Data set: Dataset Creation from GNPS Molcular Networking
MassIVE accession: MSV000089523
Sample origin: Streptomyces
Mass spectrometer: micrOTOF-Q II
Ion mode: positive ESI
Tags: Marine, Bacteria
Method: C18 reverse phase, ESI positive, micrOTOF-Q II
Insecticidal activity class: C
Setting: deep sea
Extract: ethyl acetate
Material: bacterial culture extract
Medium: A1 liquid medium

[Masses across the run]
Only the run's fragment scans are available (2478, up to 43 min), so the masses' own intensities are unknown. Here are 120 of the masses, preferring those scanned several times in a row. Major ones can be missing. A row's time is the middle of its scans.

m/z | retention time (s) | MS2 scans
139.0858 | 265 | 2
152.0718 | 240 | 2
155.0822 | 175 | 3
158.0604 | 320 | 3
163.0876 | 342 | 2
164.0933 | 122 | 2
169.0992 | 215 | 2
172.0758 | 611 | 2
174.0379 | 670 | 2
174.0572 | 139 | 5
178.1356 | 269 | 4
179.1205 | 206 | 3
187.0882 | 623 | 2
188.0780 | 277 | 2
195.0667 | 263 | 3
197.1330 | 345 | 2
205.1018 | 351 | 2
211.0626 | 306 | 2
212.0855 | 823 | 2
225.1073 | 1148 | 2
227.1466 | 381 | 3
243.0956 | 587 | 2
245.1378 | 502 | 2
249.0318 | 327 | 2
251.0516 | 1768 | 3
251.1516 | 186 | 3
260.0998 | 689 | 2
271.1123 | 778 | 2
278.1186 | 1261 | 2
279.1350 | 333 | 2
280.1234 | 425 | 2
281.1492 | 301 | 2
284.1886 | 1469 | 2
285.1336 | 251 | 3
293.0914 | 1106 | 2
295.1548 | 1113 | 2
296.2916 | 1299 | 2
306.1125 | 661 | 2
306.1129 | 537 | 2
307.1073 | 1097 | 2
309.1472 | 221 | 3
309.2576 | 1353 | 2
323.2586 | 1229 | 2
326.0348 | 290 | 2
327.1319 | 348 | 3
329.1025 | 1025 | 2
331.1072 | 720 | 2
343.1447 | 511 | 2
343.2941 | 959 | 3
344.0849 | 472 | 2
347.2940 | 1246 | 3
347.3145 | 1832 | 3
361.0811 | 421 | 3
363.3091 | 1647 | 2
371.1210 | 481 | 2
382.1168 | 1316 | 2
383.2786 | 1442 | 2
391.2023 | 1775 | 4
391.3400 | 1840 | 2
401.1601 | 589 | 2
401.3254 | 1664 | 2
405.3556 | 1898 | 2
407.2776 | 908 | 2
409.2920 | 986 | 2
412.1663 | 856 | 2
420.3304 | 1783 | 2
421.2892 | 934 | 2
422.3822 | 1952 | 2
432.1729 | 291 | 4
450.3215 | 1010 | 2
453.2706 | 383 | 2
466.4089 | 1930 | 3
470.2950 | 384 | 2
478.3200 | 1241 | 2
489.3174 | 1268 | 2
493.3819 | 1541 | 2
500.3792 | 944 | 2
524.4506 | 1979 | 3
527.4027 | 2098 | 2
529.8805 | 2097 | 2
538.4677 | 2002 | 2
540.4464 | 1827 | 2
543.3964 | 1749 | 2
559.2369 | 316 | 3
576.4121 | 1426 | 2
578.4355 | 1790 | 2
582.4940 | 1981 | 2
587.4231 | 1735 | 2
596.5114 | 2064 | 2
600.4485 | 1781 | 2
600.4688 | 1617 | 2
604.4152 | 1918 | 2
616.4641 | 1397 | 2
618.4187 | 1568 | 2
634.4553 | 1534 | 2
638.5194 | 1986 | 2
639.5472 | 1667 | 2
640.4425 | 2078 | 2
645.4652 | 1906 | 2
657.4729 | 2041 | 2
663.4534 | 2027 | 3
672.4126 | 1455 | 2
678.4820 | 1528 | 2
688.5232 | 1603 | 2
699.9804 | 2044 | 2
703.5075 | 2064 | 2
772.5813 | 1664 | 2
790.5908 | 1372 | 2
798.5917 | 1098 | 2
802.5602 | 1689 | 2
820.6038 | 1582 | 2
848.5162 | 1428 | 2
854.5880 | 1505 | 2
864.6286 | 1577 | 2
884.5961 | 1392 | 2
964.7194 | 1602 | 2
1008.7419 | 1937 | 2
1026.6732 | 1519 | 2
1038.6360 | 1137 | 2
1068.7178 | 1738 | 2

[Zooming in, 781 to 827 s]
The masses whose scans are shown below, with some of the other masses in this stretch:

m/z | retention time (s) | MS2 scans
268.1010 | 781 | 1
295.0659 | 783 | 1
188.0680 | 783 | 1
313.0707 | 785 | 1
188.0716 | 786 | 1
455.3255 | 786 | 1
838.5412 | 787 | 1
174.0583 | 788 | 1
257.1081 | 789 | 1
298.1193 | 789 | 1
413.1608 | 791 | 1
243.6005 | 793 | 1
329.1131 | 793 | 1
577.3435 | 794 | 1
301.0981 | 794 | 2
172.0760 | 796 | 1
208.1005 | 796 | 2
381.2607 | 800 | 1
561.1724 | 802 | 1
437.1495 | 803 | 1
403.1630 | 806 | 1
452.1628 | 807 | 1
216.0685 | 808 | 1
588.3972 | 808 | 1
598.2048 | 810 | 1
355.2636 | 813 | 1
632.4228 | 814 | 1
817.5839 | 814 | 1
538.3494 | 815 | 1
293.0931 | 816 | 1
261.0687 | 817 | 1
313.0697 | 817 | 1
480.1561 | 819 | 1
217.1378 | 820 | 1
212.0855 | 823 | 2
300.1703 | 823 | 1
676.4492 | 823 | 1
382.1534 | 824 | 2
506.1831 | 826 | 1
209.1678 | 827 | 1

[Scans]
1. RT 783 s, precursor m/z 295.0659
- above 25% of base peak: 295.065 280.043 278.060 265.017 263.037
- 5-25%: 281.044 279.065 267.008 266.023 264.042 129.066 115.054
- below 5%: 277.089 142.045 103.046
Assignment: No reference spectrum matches. Candidate ion formulas, none certain: C10H15O10+, score 0.61. Top candidate: [M+H]+ of C10H14O10. Assuming C10H15O10+: assigned product ions: 265.017 C8H9O10+, 263.037 C9H11O9+, 115.054 C9H7+.

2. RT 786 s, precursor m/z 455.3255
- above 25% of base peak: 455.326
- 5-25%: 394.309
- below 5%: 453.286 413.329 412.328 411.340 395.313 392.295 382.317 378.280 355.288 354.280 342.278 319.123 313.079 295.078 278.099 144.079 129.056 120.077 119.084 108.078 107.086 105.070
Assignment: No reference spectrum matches. No formula scored well. Fragments with one fitting formula: 107.086 C8H11+, 105.070 C8H9+.

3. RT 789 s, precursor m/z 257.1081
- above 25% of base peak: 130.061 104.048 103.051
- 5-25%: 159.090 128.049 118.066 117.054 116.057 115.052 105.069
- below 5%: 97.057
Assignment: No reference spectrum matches. No formula scored well. Fragments with one fitting formula: 128.049 C9H6N+, 117.054 C5H9O3+, 105.069 C8H9+, 104.048 C7H6N+.

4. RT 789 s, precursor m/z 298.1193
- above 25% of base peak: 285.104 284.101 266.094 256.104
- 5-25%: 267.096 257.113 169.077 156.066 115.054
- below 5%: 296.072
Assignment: Best ion formula, uncertain: C16H16N3O3+. Confidence 0.60.
Annotated peaks:
  284.101: C15H14N3O3+
  156.066: C7H10NO3+
  115.054: C9H7+

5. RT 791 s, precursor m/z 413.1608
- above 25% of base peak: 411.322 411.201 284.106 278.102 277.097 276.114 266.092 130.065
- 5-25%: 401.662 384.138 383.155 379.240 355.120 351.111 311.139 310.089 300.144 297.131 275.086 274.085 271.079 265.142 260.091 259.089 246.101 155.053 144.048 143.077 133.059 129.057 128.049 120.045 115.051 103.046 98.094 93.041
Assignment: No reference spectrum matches. No formula scored well. Fragments with one fitting formula: 130.065 C9H8N+, 128.049 C9H6N+.

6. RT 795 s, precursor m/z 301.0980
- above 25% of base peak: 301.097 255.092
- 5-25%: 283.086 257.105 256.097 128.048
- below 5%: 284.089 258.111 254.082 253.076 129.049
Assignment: C19H13N2O2+; most likely C19H12N2O2 as [M+H]+. No structure assigned. Confidence 0.93. Class: Quinolines and derivatives.
Possible structures for C19H12N2O2 [M+H]+ (probability):
  O=C(O)c1cccc2nc(-c3ccc4ccccc4n3)ccc12 (in silico) (0.09)
  O=C(O)c1cccc2ccc(-c3ccc4ccccc4n3)nc12 (0.06)
  none of these (0.85)
Annotated peaks:
  301.097: C19H13N2O2+ (precursor)
  283.086: C19H11N2O+
  257.105: C18H13N2+
  256.097: C18H12N2+•
  255.092: C18H11N2+
  254.082: C18H10N2+•
  128.048: C9H6N+

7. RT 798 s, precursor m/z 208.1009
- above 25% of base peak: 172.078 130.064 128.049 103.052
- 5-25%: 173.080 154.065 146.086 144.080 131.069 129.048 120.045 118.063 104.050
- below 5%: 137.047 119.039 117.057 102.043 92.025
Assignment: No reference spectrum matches. No formula scored well.

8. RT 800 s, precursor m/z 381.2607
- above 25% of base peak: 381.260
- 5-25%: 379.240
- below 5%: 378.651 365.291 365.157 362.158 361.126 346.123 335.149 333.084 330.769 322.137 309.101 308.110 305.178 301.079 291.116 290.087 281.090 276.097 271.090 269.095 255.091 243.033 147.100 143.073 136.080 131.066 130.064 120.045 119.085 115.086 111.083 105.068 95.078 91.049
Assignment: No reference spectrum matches. No formula scored well. Fragments with one fitting formula: 119.085 C9H11+, 115.086 C5H11N2O+.

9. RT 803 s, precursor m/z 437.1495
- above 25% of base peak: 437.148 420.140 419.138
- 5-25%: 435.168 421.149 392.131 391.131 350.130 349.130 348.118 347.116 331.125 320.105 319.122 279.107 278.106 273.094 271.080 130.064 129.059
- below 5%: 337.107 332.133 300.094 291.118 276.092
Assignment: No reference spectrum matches. Candidate ion formulas, none certain: C19H25N4O6S+, score 0.17. Mass differences fit H2O to 419.138. Fragments with one fitting formula: 130.064 C9H8N+.

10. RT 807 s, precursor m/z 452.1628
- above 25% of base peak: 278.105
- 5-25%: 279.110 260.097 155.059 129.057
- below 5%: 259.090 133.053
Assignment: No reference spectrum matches. Candidate ion formulas, none certain: C24H26N3O4S+, score 0.13.

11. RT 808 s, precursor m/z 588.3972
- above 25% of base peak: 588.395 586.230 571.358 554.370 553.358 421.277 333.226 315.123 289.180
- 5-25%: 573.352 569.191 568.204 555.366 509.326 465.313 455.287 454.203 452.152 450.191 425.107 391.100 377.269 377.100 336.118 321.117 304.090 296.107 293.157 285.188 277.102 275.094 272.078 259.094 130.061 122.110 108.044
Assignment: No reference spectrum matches. No formula scored well. Mass differences fit H2O + NH3 to 553.358. Fragments with one fitting formula: 108.044 C6H6NO+.

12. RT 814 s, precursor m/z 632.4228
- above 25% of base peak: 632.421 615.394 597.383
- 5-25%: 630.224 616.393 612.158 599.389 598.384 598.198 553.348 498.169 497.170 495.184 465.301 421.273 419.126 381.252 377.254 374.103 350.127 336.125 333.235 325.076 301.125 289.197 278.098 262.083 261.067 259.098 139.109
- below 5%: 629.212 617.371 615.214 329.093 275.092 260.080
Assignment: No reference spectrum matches. Candidate ion formulas, none certain: C35H58N3O7+, score 0.13. Mass differences fit NH3 to 615.394, H2O + NH3 to 597.383.

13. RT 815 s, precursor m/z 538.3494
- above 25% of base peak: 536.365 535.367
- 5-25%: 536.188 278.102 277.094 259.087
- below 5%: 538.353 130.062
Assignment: Best ion formula, uncertain: C31H49NNaO5+. This ion alone may not settle the call. Some main peaks are unassigned, so the spectrum may be mixed.

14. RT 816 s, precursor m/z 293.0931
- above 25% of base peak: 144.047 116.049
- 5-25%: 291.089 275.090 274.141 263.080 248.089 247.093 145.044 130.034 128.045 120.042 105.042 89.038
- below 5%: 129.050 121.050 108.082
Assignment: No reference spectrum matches. No formula scored well. Fragments with one fitting formula: 116.049 C8H6N+, 89.038 C7H5+.

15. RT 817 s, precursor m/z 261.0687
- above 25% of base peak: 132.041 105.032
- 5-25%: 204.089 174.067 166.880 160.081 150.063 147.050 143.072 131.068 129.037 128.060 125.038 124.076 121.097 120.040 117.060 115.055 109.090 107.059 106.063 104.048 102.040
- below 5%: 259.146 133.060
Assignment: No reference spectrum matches. No formula scored well. Fragments with one fitting formula: 104.048 C7H6N+.

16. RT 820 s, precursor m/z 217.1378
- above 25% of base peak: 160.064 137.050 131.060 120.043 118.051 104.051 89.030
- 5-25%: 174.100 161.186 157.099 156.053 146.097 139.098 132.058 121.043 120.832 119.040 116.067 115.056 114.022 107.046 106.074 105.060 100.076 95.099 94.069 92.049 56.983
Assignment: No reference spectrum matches. No formula scored well. Fragments with one fitting formula: 100.076 C5H10NO+.

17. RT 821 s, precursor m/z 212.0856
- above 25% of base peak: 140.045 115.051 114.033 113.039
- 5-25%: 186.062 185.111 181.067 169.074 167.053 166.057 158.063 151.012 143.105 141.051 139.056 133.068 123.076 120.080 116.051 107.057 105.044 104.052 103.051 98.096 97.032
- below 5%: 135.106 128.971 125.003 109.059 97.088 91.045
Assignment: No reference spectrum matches. No formula scored well. Fragments with one fitting formula: 120.080 C8H10N+, 105.044 C6H5N2+, 98.096 C6H12N+.

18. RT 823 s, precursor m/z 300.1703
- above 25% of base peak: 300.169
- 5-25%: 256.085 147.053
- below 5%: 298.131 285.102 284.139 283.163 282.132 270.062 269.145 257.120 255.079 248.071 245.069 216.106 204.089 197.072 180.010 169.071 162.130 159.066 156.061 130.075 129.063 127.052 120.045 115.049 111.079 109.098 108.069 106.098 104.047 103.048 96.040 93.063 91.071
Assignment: C17H22N3O2+; most likely C17H21N3O2 as [M+H]+. No structure assigned.

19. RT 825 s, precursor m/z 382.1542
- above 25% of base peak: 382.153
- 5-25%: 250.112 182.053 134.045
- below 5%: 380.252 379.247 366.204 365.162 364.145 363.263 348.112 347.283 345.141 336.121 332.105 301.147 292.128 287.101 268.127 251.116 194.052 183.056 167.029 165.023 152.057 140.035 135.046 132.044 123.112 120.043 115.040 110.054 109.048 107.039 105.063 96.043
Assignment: Tentatively CSc1nc(NCC=C(C)C)c2ncn(C3OC(CO)C(O)C3O)c2n1 (C16H23N5O4S, [M+H]+). Confidence 0.70. Class: Purine nucleosides.
Possible structures for C16H23N5O4S [M+H]+ (probability):
  CSc1nc(NCC=C(C)C)c2ncn(C3OC(CO)C(O)C3O)c2n1 (0.70)
  none of these (0.30)
Annotated peaks:
  382.153: C16H24N5O4S+ (precursor)
  364.145: C16H22N5O3S+
  348.112: C15H18N5O3S+
  292.128: C14H18N3O4+
  287.101: C15H15N2O4+
  268.127: C12H18N3O4+
  250.112: C11H16N5S+
  165.023: C8H7NOS+•
  152.057: C5H6N5O+
  132.044: C8H6NO+
  120.043: C5H4N4+•
  109.048: C3H9O4+
  96.043: C5H6NO+

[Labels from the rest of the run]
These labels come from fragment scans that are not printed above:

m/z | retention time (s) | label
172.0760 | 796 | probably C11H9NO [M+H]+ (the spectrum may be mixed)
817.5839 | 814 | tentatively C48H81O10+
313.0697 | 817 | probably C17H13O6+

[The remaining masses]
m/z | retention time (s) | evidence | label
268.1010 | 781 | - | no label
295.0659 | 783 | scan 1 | no label
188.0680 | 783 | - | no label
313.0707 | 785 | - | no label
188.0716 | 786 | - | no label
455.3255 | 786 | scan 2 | no label
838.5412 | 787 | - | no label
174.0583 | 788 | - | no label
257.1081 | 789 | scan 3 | no label
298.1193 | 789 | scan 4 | tentatively C16H16N3O3+
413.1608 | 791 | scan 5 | no label
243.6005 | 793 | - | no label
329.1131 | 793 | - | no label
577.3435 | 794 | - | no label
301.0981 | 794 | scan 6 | probably C19H12N2O2 [M+H]+
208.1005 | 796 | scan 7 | no label
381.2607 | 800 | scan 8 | no label
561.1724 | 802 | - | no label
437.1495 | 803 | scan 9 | no label
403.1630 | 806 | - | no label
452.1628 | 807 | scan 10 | no label
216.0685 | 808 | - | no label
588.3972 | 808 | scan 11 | no label
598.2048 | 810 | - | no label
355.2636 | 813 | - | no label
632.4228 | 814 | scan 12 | no label
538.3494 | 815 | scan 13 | tentatively C31H49NNaO5+ (the spectrum may be mixed)
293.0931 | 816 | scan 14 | no label
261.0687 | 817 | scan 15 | no label
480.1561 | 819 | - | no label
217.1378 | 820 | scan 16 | no label
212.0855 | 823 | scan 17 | no label
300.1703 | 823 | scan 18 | probably C17H21N3O2 [M+H]+
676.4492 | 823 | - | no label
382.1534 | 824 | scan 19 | tentatively CSc1nc(NCC=C(C)C)c2ncn(C3OC(CO)C(O)C3O)c2n1, C16H23N5O4S [M+H]+
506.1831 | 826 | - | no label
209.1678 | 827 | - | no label